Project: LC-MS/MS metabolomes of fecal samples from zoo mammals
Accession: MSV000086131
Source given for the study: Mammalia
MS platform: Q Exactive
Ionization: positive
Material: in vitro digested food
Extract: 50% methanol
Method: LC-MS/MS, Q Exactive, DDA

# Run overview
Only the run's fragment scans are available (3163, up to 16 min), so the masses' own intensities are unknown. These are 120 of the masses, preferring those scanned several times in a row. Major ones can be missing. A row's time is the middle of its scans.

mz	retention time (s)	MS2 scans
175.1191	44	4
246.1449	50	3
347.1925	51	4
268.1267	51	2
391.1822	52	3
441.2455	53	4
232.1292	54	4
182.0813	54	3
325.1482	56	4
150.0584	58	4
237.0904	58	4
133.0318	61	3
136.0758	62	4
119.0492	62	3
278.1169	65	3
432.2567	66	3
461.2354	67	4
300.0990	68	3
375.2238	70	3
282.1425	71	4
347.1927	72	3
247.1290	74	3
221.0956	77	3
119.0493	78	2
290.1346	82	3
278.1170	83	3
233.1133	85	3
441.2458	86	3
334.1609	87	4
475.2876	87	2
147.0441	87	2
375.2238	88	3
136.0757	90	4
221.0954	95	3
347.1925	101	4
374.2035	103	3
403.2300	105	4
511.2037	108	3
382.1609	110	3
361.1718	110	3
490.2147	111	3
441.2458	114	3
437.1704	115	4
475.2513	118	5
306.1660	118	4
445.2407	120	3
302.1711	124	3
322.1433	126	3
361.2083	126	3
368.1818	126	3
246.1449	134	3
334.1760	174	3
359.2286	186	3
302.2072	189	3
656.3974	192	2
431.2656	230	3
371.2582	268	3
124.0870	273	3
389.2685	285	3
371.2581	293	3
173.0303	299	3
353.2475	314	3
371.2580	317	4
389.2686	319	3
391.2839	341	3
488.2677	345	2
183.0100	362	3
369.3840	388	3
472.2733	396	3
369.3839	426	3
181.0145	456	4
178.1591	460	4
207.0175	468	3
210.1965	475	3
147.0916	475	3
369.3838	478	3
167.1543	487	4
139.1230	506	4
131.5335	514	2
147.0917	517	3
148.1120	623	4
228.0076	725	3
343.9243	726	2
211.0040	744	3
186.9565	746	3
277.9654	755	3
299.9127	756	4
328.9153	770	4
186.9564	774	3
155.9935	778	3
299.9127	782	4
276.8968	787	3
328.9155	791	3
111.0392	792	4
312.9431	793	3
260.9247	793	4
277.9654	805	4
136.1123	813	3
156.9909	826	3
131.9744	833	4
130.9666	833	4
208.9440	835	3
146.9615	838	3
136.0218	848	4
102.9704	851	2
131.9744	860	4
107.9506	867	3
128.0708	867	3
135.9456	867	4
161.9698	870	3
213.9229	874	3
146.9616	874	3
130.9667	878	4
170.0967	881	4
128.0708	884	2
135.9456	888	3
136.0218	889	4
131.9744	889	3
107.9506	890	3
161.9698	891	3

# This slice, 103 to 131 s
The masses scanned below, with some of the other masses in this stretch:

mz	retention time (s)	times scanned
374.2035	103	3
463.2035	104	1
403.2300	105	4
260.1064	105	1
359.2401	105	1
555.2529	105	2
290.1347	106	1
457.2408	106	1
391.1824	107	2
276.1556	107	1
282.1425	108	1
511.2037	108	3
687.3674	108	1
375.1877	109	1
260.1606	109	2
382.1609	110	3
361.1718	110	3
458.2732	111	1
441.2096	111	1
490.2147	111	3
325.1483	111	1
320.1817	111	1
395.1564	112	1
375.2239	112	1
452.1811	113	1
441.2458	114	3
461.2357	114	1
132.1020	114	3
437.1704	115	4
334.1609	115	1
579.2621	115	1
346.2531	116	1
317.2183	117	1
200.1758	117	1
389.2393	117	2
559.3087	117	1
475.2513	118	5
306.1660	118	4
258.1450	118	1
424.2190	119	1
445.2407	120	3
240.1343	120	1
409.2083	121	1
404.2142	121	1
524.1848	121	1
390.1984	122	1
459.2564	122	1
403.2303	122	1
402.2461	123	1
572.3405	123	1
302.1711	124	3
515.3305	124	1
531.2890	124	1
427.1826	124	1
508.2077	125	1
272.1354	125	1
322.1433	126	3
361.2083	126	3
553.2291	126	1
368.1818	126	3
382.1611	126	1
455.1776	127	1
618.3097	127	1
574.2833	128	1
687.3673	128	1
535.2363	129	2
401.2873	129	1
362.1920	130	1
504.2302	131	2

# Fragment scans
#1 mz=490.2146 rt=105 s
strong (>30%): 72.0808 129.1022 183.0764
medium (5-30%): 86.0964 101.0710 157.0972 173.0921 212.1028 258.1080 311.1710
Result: Ion formula probably C19H32N5O10+. The call may need more than this one scan.
Peaks: 311.1710 C14H23N4O4+ | 258.1080 C10H16N3O5+ | 212.1028 C9H14N3O3+ | 183.0764 C8H11N2O3+ | 173.0921 C7H13N2O3+ | 157.0972 C7H13N2O2+ | 129.1022 C6H13N2O+ | 101.0710 C4H9N2O+ | 86.0964 C5H12N+ | 72.0808 C4H10N+

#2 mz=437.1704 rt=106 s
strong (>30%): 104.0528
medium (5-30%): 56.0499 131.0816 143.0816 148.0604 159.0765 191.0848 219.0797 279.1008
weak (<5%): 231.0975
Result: Ion C16H29N4O8S+, likely [M+H]+ of C16H28N4O8S; structure open. Class: Polypeptides.
Peaks: 279.1008 C10H19N2O5S+ | 159.0765 C6H11N2O3+ | 148.0604 C5H10NO4+ | 143.0816 C6H11N2O2+ | 131.0816 C5H11N2O2+ | 104.0528 C4H10NS+ | 56.0499 C3H6N+
Candidates for C16H28N4O8S [M+H]+, with the chance of each: CSCCC(NC(=O)C(CO)NC(=O)C(C)N)C(=O)NC(CCC(=O)O)C(=O)O (in silico): 17% | other: 83%

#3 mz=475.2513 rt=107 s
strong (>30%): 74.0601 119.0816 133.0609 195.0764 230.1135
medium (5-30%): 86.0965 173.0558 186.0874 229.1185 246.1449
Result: The ion is C19H35N6O8+. Class: Polypeptides.
Peaks: 246.1449 C10H20N3O4+ | 230.1135 C9H16N3O4+ | 229.1185 C10H17N2O4+ | 195.0764 C9H11N2O3+ | 186.0874 C7H12N3O3+ | 173.0558 C6H9N2O4+ | 133.0609 C4H9N2O3+ | 119.0816 C4H11N2O2+ | 86.0965 C5H12N+ | 74.0601 C3H8NO+

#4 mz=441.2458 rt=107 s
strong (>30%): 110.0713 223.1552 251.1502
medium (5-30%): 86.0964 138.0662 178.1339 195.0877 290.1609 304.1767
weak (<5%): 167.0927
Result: Ion C19H33N6O6+, likely [M+H]+ of C19H32N6O6; structure open. Class: Polypeptides.
Peaks: 304.1767 C15H22N5O2+ | 290.1609 C14H20N5O2+ | 251.1502 C12H19N4O2+ | 223.1552 C11H19N4O+ | 195.0877 C8H11N4O2+ | 178.1339 C10H16N3+ | 167.0927 C7H11N4O+ | 138.0662 C6H8N3O+ | 110.0713 C5H8N3+ | 86.0964 C5H12N+
Candidates for C19H32N6O6 [M+H]+, with the chance of each: CC(C)CC(NC(=O)C(N)Cc1cnc[nH]1)C(=O)NC(C)C(=O)NC(C(=O)O)C(C)O (in silico): 9% | CCC(C)C(NC(=O)C(N)Cc1cnc[nH]1)C(=O)NC(C)C(=O)NC(C(=O)O)C(C)O (in silico): 3% | other: 88%

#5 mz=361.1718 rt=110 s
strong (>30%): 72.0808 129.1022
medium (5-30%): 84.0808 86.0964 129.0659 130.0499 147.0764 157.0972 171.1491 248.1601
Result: Ion C14H25N4O7+, likely [M+H]+ of C14H24N4O7; structure open.
Peaks: 248.1601 C10H22N3O4+ | 171.1491 C9H19N2O+ | 157.0972 C7H13N2O2+ | 147.0764 C5H11N2O3+ | 130.0499 C5H8NO3+ | 129.1022 C6H13N2O+ | 129.0659 C5H9N2O2+ | 86.0964 C5H12N+ | 84.0808 C5H10N+ | 72.0808 C4H10N+

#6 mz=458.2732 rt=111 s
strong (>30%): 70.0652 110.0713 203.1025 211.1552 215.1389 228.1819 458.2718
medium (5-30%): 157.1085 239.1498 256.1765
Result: Comes out with scan 4, and together they fit one molecule, C19H32N6O6, as [M+H]+ there and [M+NH4]+ here. Going by this scan only: Fragments with one fitting formula: 157.1085 C6H13N4O+, 110.0713 C5H8N3+, 70.0652 C4H8N+. Commonly read as 110.0713 (histidine immonium), 70.0652 (proline immonium), though other structures fit. Formula candidates: C19H36N7O6+, score 0.37.

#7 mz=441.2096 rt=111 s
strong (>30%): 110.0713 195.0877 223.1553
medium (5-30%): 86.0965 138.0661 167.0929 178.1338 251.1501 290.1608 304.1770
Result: Ion C18H29N6O7+, likely [M+H]+ of C18H28N6O7; structure open. Class: Polypeptides.
Peaks: 304.1770 C15H22N5O2+ | 290.1608 C14H20N5O2+ | 251.1501 C12H19N4O2+ | 223.1553 C11H19N4O+ | 195.0877 C8H11N4O2+ | 178.1338 C10H16N3+ | 167.0929 C7H11N4O+ | 138.0661 C6H8N3O+ | 110.0713 C5H8N3+ | 86.0965 C5H12N+

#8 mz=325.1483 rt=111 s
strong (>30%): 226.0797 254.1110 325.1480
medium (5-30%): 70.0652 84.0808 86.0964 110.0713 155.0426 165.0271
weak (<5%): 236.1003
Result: Ion C12H22N4NaO5+, likely [M+Na]+ of C12H22N4O5; structure open.
Peaks: 325.1480 precursor | 254.1110 C9H17N3NaO4+ | 226.0797 C7H13N3NaO4+ | 165.0271 C5H6N2NaO3+ | 155.0426 C4H8N2NaO3+ | 110.0713 C5H8N3+ | 86.0964 C5H12N+ | 84.0808 C5H10N+ | 70.0652 C4H8N+

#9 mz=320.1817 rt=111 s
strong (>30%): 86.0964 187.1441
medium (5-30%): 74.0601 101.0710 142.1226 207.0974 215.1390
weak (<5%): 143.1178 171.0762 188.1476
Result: Ion C13H26N3O6+, likely [M+H]+ of C13H25N3O6; structure open. Class: Polypeptides.
Peaks: 215.1390 C10H19N2O3+ | 207.0974 C7H15N2O5+ | 187.1441 C9H19N2O2+ | 143.1178 C7H15N2O+ | 142.1226 C8H16NO+ | 101.0710 C4H9N2O+ | 86.0964 C5H12N+ | 74.0601 C3H8NO+
Candidates for C13H25N3O6 [M+H]+, with the chance of each: Thr-Leu-Ser, CC(C)CC(NC(=O)C(N)C(C)O)C(=O)NC(CO)C(=O)O: 6% | Thr-Ile-Ser, CCC(C)C(NC(=O)C(N)C(C)O)C(=O)NC(CO)C(=O)O: 4% | other: 90%

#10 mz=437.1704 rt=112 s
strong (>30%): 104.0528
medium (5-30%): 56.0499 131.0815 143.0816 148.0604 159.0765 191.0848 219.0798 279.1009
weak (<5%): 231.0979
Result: Ion C16H29N4O8S+, likely [M+H]+ of C16H28N4O8S; structure open. Class: Polypeptides.
Peaks: 279.1009 C10H19N2O5S+ | 159.0765 C6H11N2O3+ | 148.0604 C5H10NO4+ | 143.0816 C6H11N2O2+ | 131.0815 C5H11N2O2+ | 104.0528 C4H10NS+ | 56.0499 C3H6N+
Candidates for C16H28N4O8S [M+H]+, with the chance of each: CSCCC(NC(=O)C(CO)NC(=O)C(C)N)C(=O)NC(CCC(=O)O)C(=O)O (in silico): 17% | other: 83%

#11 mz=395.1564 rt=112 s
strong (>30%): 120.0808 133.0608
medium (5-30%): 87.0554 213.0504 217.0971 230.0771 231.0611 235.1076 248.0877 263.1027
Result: Likely Phe-Asp-Asn, NC(=O)CC(NC(=O)C(CC(=O)O)NC(=O)C(N)Cc1ccccc1)C(=O)O or a close isomer (C17H22N4O7, [M+H]+). Class: Polypeptides.
Peaks: 263.1027 C13H15N2O4+ | 248.0877 C8H14N3O6+ | 235.1076 C12H15N2O3+ | 231.0611 C8H11N2O6+ | 230.0771 C8H12N3O5+ | 217.0971 C12H13N2O2+ | 213.0504 C8H9N2O5+ | 133.0608 C4H9N2O3+ | 120.0808 C8H10N+ | 87.0554 C3H7N2O+

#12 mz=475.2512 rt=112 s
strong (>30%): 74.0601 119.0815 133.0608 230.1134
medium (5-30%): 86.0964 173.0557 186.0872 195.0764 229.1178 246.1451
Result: The ion is C19H35N6O8+. Class: Polypeptides.
Peaks: 246.1451 C10H20N3O4+ | 230.1134 C9H16N3O4+ | 229.1178 C10H17N2O4+ | 195.0764 C9H11N2O3+ | 186.0872 C7H12N3O3+ | 173.0557 C6H9N2O4+ | 133.0608 C4H9N2O3+ | 119.0815 C4H11N2O2+ | 86.0964 C5H12N+ | 74.0601 C3H8NO+

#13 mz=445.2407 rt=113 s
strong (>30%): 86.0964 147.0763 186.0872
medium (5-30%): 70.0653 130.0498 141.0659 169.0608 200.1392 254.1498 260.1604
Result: Ion C18H33N6O7+, likely [M+H]+ of C18H32N6O7; structure open. Class: Polypeptides.
Peaks: 260.1604 C11H22N3O4+ | 254.1498 C12H20N3O3+ | 200.1392 C9H18N3O2+ | 186.0872 C7H12N3O3+ | 169.0608 C7H9N2O3+ | 147.0763 C5H11N2O3+ | 141.0659 C6H9N2O2+ | 130.0498 C5H8NO3+ | 86.0964 C5H12N+ | 70.0653 C4H8N+

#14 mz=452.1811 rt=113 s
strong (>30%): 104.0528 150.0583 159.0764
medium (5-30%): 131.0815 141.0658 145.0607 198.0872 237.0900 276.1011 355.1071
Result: Ion C16H30N5O8S+, likely [M+H]+ of C16H29N5O8S; structure open. Class: Polypeptides.
Peaks: 355.1071 C14H19N4O5S+ | 276.1011 C10H18N3O4S+ | 198.0872 C8H12N3O3+ | 159.0764 C6H11N2O3+ | 150.0583 C5H12NO2S+ | 145.0607 C5H9N2O3+ | 141.0658 C6H9N2O2+ | 131.0815 C5H11N2O2+ | 104.0528 C4H10NS+

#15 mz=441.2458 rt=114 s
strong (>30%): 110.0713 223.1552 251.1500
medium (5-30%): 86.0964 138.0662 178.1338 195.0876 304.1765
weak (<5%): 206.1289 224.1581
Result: Ion C19H33N6O6+, likely [M+H]+ of C19H32N6O6; structure open. Class: Polypeptides.
Peaks: 304.1765 C15H22N5O2+ | 251.1500 C12H19N4O2+ | 223.1552 C11H19N4O+ | 206.1289 C11H16N3O+ | 195.0876 C8H11N4O2+ | 178.1338 C10H16N3+ | 138.0662 C6H8N3O+ | 110.0713 C5H8N3+ | 86.0964 C5H12N+
Candidates for C19H32N6O6 [M+H]+, with the chance of each: CC(C)CC(NC(=O)C(N)Cc1cnc[nH]1)C(=O)NC(C)C(=O)NC(C(=O)O)C(C)O (in silico): 9% | CCC(C)C(NC(=O)C(N)Cc1cnc[nH]1)C(=O)NC(C)C(=O)NC(C(=O)O)C(C)O (in silico): 3% | other: 88%

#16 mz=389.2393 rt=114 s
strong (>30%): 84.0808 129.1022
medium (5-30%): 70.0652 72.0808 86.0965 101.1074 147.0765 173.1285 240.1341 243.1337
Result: Ion C17H33N4O6+, likely [M+H]+ of C17H32N4O6; structure open.
Peaks: 243.1337 C11H19N2O4+ | 240.1341 C11H18N3O3+ | 173.1285 C8H17N2O2+ | 147.0765 C5H11N2O3+ | 129.1022 C6H13N2O+ | 101.1074 C5H13N2+ | 86.0965 C5H12N+ | 84.0808 C5H10N+ | 72.0808 C4H10N+ | 70.0652 C4H8N+
Candidates for C17H32N4O6 [M+H]+, with the chance of each: Lys-Glu-Ile, CCC(C)C(NC(=O)C(CCC(=O)O)NC(=O)C(N)CCCCN)C(=O)O: 8% | Lys-Glu-Leu, CC(C)CC(NC(=O)C(CCC(=O)O)NC(=O)C(N)CCCCN)C(=O)O: 8% | other: 84%

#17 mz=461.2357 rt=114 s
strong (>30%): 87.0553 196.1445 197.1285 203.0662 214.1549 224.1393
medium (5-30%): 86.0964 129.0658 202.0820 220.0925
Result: Ion C18H33N6O8+, likely [M+H]+ of C18H32N6O8; structure open. Class: Polypeptides.
Peaks: 224.1393 C11H18N3O2+ | 220.0925 C7H14N3O5+ | 214.1549 C10H20N3O2+ | 203.0662 C7H11N2O5+ | 202.0820 C7H12N3O4+ | 197.1285 C10H17N2O2+ | 196.1445 C10H18N3O+ | 129.0658 C5H9N2O2+ | 87.0553 C3H7N2O+ | 86.0964 C5H12N+

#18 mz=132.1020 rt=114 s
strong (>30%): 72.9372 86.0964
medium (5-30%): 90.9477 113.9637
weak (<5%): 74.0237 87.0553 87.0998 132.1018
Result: The ion is C6H14NO2+. Class: Carboxylic acids and derivatives. May be an in-source fragment.
Peaks: 132.1018 precursor | 86.0964 C5H12N+ | 74.0237 C2H4NO2+

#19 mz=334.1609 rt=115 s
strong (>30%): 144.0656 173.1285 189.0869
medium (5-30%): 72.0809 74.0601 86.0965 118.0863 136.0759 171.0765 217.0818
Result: Ion C13H24N3O7+, likely [M+H]+ of C13H23N3O7; structure open.
Peaks: 217.0818 C8H13N2O5+ | 189.0869 C7H13N2O4+ | 173.1285 C8H17N2O2+ | 171.0765 C7H11N2O3+ | 144.0656 C6H10NO3+ | 136.0759 C8H10NO+ | 118.0863 C5H12NO2+ | 86.0965 C5H12N+ | 74.0601 C3H8NO+ | 72.0809 C4H10N+
Candidates for C13H23N3O7 [M+H]+, with the chance of each: Asp-Thr-Val, CC(C)C(NC(=O)C(NC(=O)C(N)CC(=O)O)C(C)O)C(=O)O: 7% | Thr-Asp-Val, CC(C)C(NC(=O)C(CC(=O)O)NC(=O)C(N)C(C)O)C(=O)O: 5% | Ser-Glu-Val, CC(C)C(NC(=O)C(CCC(=O)O)NC(=O)C(N)CO)C(=O)O: 4% | other: 84%

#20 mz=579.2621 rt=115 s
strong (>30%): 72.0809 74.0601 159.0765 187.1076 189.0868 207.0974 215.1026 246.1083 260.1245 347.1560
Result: Ion C22H39N6O12+, likely [M+H]+ of C22H38N6O12; structure open. Class: Carboxylic acids and derivatives.
Peaks: 347.1560 C13H23N4O7+ | 260.1245 C10H18N3O5+ | 246.1083 C9H16N3O5+ | 215.1026 C9H15N2O4+ | 207.0974 C7H15N2O5+ | 189.0868 C7H13N2O4+ | 187.1076 C8H15N2O3+ | 159.0765 C6H11N2O3+ | 74.0601 C3H8NO+ | 72.0809 C4H10N+

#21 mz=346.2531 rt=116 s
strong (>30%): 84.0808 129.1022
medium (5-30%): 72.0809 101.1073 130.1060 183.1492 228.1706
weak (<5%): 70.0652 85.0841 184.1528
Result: Ion formula probably C16H33N4O4+. The selected precursor is its M+1 isotope peak.

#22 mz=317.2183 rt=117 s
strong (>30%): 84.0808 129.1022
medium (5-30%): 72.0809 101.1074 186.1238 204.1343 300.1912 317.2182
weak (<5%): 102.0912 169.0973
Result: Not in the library, but it fragments like H-Lys-Leu-OH (CC(C)CC(NC(=O)C(N)CCCCN)C(=O)O) offset by +57.0215 = +C2H3NO. That gives C14H28N4O4 ([M+H]+). The link is tentative.
Peaks: 317.2182 precursor | 300.1912 C14H26N3O4+ | 204.1343 C8H18N3O3+ | 186.1238 C8H16N3O2+ | 129.1022 C6H13N2O+ | 102.0912 C5H12NO+ | 101.1074 C5H13N2+ | 84.0808 C5H10N+

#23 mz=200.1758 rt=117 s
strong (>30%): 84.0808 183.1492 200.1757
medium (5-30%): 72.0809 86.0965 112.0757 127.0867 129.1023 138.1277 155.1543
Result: The ion is C10H22N3O+. Class: Carboxylic acids and derivatives.
Peaks: 200.1757 precursor | 183.1492 C10H19N2O+ | 155.1543 C9H19N2+ | 138.1277 C9H16N+ | 129.1023 C6H13N2O+ | 127.0867 C6H11N2O+ | 112.0757 C6H10NO+ | 86.0965 C5H12N+ | 84.0808 C5H10N+ | 72.0809 C4H10N+

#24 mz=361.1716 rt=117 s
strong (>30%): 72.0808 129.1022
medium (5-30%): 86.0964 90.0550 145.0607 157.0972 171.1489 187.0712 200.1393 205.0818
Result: Ion C14H25N4O7+, likely [M+H]+ of C14H24N4O7; structure open.
Peaks: 205.0818 C7H13N2O5+ | 200.1393 C9H18N3O2+ | 187.0712 C7H11N2O4+ | 171.1489 C9H19N2O+ | 157.0972 C7H13N2O2+ | 145.0607 C5H9N2O3+ | 129.1022 C6H13N2O+ | 90.0550 C3H8NO2+ | 86.0964 C5H12N+ | 72.0808 C4H10N+

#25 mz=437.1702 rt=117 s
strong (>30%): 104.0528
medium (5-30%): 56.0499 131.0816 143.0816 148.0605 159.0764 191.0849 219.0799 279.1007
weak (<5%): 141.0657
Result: Ion C16H29N4O8S+, likely [M+H]+ of C16H28N4O8S; structure open. Class: Polypeptides.
Peaks: 279.1007 C10H19N2O5S+ | 159.0764 C6H11N2O3+ | 148.0605 C5H10NO4+ | 143.0816 C6H11N2O2+ | 131.0816 C5H11N2O2+ | 104.0528 C4H10NS+ | 56.0499 C3H6N+
Candidates for C16H28N4O8S [M+H]+, with the chance of each: CSCCC(NC(=O)C(CO)NC(=O)C(C)N)C(=O)NC(CCC(=O)O)C(=O)O (in silico): 17% | other: 83%

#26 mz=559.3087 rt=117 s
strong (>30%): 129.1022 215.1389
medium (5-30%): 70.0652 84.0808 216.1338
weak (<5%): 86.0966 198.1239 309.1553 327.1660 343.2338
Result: Ion formula probably C24H43N6O9+. The call may need more than this one scan.
Peaks: 216.1338 C9H18N3O3+ | 215.1389 C10H19N2O3+ | 129.1022 C6H13N2O+ | 84.0808 C5H10N+ | 70.0652 C4H8N+

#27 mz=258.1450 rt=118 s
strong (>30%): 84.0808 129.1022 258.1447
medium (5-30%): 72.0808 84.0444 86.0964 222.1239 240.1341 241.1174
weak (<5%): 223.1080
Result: The ion is C11H20N3O4+. Class: Carboxylic acids and derivatives.
Peaks: 258.1447 precursor | 241.1174 C11H17N2O4+ | 240.1341 C11H18N3O3+ | 223.1080 C11H15N2O3+ | 222.1239 C11H16N3O2+ | 129.1022 C6H13N2O+ | 86.0964 C5H12N+ | 84.0808 C5H10N+ | 84.0444 C4H6NO+ | 72.0808 C4H10N+
Candidates for C11H21N3O5 [M+H-H2O]+, with the chance of each: gamma-Glutamyllysine, NCCCCC(NC(=O)CCC(N)C(=O)O)C(=O)O: 13% | other: 87%

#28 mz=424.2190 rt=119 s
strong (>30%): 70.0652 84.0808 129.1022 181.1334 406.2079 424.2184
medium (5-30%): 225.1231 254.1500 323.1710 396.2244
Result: Ion C19H30N5O6+, likely [M+H]+ of C19H29N5O6; structure open.
Peaks: 424.2184 precursor | 406.2079 C19H28N5O5+ | 396.2244 C18H30N5O5+ | 323.1710 C15H23N4O4+ | 254.1500 C12H20N3O3+ | 225.1231 C11H17N2O3+ | 181.1334 C10H17N2O+ | 129.1022 C6H13N2O+ | 84.0808 C5H10N+ | 70.0652 C4H8N+

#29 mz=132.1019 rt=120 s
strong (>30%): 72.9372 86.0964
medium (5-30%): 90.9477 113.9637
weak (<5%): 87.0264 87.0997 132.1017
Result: The ion is C6H14NO2+. Class: Carboxylic acids and derivatives. May be an in-source fragment.
Peaks: 132.1017 precursor | 86.0964 C5H12N+

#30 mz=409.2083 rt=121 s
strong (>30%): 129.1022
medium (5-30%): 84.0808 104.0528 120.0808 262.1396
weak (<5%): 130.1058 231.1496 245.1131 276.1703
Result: [M+H]+ of C19H28N4O6; a weak lead is Phe-Lys-Asp, NCCCCC(NC(=O)C(N)Cc1ccccc1)C(=O)NC(CC(=O)O)C(=O)O or something close to it. Class: Polypeptides.
Peaks: 262.1396 C10H20N3O5+ | 245.1131 C10H17N2O5+ | 129.1022 C6H13N2O+ | 120.0808 C8H10N+ | 84.0808 C5H10N+
Candidates for C19H28N4O6 [M+H]+, with the chance of each: Phe-Lys-Asp, NCCCCC(NC(=O)C(N)Cc1ccccc1)C(=O)NC(CC(=O)O)C(=O)O: 41% | other: 59%

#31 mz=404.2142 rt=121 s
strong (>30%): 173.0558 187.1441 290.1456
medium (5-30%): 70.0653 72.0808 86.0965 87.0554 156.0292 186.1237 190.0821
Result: Ion C16H30N5O7+, likely [M+H]+ of C16H29N5O7; structure open. Class: Polypeptides.
Peaks: 290.1456 C10H20N5O5+ | 190.0821 C6H12N3O4+ | 187.1441 C9H19N2O2+ | 186.1237 C8H16N3O2+ | 173.0558 C6H9N2O4+ | 156.0292 C6H6NO4+ | 87.0554 C3H7N2O+ | 86.0965 C5H12N+ | 72.0808 C4H10N+ | 70.0653 C4H8N+
Candidates for C16H29N5O7 [M+H]+, with the chance of each: CC(C)CC(NC(=O)C(N)C(C)O)C(=O)NC(CC(N)=O)C(=O)NCC(=O)O (in silico): 8% | CCC(C)C(NC(=O)C(N)C(C)O)C(=O)NC(CC(N)=O)C(=O)NCC(=O)O (in silico): 4% | other: 88%

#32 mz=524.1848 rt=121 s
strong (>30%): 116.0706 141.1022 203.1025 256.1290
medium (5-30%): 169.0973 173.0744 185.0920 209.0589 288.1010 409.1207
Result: Ion formula probably C19H34N5O8S2+.
Peaks: 409.1207 C14H25N4O6S2+ | 256.1290 C11H18N3O4+ | 203.1025 C8H15N2O4+ | 185.0920 C8H13N2O3+ | 173.0744 C7H13N2OS+ | 169.0973 C8H13N2O2+ | 141.1022 C7H13N2O+ | 116.0706 C5H10NO2+
Candidates for C19H33N5O8S2 [M+H]+, with the chance of each: CSCCC(N)C(=O)NC(CO)C(=O)NC(CS)C(=O)NC(CO)C(=O)N1CCCC1C(=O)O (in silico): 11% | other: 89%

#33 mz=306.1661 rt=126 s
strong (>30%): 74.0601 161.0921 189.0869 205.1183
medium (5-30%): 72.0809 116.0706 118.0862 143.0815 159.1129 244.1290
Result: [M+H]+ of C12H23N3O6; a weak lead is Thr-Ser-Val, CC(C)C(NC(=O)C(CO)NC(=O)C(N)C(C)O)C(=O)O or something close to it. Class: Polypeptides.
Peaks: 244.1290 C10H18N3O4+ | 205.1183 C8H17N2O4+ | 189.0869 C7H13N2O4+ | 161.0921 C6H13N2O3+ | 159.1129 C7H15N2O2+ | 143.0815 C6H11N2O2+ | 118.0862 C5H12NO2+ | 116.0706 C5H10NO2+ | 74.0601 C3H8NO+ | 72.0809 C4H10N+
Candidates for C12H23N3O6 [M+H]+, with the chance of each: Thr-Ser-Val, CC(C)C(NC(=O)C(CO)NC(=O)C(N)C(C)O)C(=O)O: 36% | other: 64%

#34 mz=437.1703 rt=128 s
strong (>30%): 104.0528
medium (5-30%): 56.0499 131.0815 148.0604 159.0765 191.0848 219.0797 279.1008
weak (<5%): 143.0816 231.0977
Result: Ion C16H29N4O8S+, likely [M+H]+ of C16H28N4O8S; structure open. Class: Polypeptides.
Peaks: 279.1008 C10H19N2O5S+ | 159.0765 C6H11N2O3+ | 148.0604 C5H10NO4+ | 143.0816 C6H11N2O2+ | 131.0815 C5H11N2O2+ | 104.0528 C4H10NS+ | 56.0499 C3H6N+
Candidates for C16H28N4O8S [M+H]+, with the chance of each: CSCCC(NC(=O)C(CO)NC(=O)C(C)N)C(=O)NC(CCC(=O)O)C(=O)O (in silico): 17% | other: 83%

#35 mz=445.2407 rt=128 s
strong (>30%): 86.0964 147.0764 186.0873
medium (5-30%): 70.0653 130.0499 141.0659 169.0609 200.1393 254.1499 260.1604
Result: Ion C18H33N6O7+, likely [M+H]+ of C18H32N6O7; structure open. Class: Polypeptides.
Peaks: 260.1604 C11H22N3O4+ | 254.1499 C12H20N3O3+ | 200.1393 C9H18N3O2+ | 186.0873 C7H12N3O3+ | 169.0609 C7H9N2O3+ | 147.0764 C5H11N2O3+ | 141.0659 C6H9N2O2+ | 130.0499 C5H8NO3+ | 86.0964 C5H12N+ | 70.0653 C4H8N+

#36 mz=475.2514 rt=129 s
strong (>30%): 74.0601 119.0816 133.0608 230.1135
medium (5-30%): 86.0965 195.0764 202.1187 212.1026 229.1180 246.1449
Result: Ion C19H35N6O8+, likely [M+H]+ of C19H34N6O8; structure open. Class: Polypeptides.
Peaks: 246.1449 C10H20N3O4+ | 230.1135 C9H16N3O4+ | 229.1180 C10H17N2O4+ | 212.1026 C9H14N3O3+ | 202.1187 C8H16N3O3+ | 195.0764 C9H11N2O3+ | 133.0608 C4H9N2O3+ | 119.0816 C4H11N2O2+ | 86.0965 C5H12N+ | 74.0601 C3H8NO+
Candidates for C19H34N6O8 [M+H]+, with the chance of each: CC(C)CC(NC(=O)C(CCC(N)=O)NC(=O)C(N)C(C)O)C(=O)NC(CC(N)=O)C(=O)O (in silico): 13% | CCC(C)C(NC(=O)C(CCC(N)=O)NC(=O)C(N)C(C)O)C(=O)NC(CC(N)=O)C(=O)O (in silico): 3% | other: 84%

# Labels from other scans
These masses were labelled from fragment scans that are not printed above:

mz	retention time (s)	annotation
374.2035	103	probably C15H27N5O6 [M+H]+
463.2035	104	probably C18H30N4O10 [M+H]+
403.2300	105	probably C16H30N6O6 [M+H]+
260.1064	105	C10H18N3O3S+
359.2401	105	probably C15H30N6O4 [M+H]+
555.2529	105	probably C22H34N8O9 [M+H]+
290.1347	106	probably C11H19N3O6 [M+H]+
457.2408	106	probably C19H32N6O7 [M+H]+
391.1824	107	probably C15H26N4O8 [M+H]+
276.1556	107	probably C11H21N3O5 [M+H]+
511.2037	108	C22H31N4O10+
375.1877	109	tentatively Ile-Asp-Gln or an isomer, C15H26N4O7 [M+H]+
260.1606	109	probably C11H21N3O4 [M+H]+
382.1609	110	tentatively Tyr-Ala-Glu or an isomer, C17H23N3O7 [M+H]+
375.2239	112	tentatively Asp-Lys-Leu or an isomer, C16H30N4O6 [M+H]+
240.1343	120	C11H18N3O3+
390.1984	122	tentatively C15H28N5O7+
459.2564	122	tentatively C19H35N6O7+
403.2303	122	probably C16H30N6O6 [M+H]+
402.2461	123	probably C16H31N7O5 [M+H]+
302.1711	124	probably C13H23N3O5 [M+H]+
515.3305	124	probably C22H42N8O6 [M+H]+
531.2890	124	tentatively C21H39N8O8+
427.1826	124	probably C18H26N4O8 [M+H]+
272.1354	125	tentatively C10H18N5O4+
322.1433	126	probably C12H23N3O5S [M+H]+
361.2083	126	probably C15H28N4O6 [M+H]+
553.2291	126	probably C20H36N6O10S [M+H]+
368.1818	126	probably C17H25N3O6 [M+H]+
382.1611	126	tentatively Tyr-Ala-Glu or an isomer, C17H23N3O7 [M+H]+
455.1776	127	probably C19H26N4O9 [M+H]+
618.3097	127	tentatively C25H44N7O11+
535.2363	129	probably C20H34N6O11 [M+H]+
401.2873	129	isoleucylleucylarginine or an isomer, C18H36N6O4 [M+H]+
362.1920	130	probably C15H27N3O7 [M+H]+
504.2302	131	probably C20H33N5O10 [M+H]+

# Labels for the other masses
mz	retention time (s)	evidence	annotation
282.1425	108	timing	probably [M+Na]+ of the molecule that gives 260.1606 (C11H21N3O4)
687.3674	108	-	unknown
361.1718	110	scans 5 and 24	probably C14H24N4O7 [M+H]+
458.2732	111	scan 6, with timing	probably [M+NH4]+ of the molecule that gives 441.2458 (C19H32N6O6)
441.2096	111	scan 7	probably C18H28N6O7 [M+H]+
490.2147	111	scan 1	tentatively C19H32N5O10+
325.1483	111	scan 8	probably C12H22N4O5 [M+Na]+
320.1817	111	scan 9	probably C13H25N3O6 [M+H]+
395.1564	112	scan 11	likely Phe-Asp-Asn or an isomer, C17H22N4O7 [M+H]+
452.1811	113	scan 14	probably C16H29N5O8S [M+H]+
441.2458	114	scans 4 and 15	probably C19H32N6O6 [M+H]+
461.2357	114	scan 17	probably C18H32N6O8 [M+H]+
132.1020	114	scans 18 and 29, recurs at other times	C6H14NO2+ (perhaps background, or a peak's tail)
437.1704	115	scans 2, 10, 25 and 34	probably C16H28N4O8S [M+H]+
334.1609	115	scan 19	probably C13H23N3O7 [M+H]+
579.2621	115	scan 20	probably C22H38N6O12 [M+H]+
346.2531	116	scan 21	perhaps an isotope peak of C16H33N4O4+
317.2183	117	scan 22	probably C14H28N4O4 [M+H]+
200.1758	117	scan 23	C10H22N3O+
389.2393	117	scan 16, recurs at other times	probably C17H32N4O6 [M+H]+ (perhaps background, or a peak's tail)
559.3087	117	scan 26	tentatively C24H43N6O9+
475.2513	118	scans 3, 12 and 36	probably C19H34N6O8 [M+H]+
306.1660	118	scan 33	tentatively Thr-Ser-Val or an isomer, C12H23N3O6 [M+H]+
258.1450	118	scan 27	C11H20N3O4+
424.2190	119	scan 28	probably C19H29N5O6 [M+H]+
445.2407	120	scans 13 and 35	probably C18H32N6O7 [M+H]+
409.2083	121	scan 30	tentatively Phe-Lys-Asp or an isomer, C19H28N4O6 [M+H]+
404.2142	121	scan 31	probably C16H29N5O7 [M+H]+
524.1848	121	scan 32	tentatively C19H34N5O8S2+
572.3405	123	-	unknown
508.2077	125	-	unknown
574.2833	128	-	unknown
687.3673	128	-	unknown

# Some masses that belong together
- At 109 s, 2 masses probably come from one molecule, C11H21N3O4: 260.1606 [M+H]+ and 282.1425 [M+Na]+.
- At 114 s, 2 masses probably come from one molecule, C19H32N6O6: 441.2458 [M+H]+ and 458.2732 [M+NH4]+.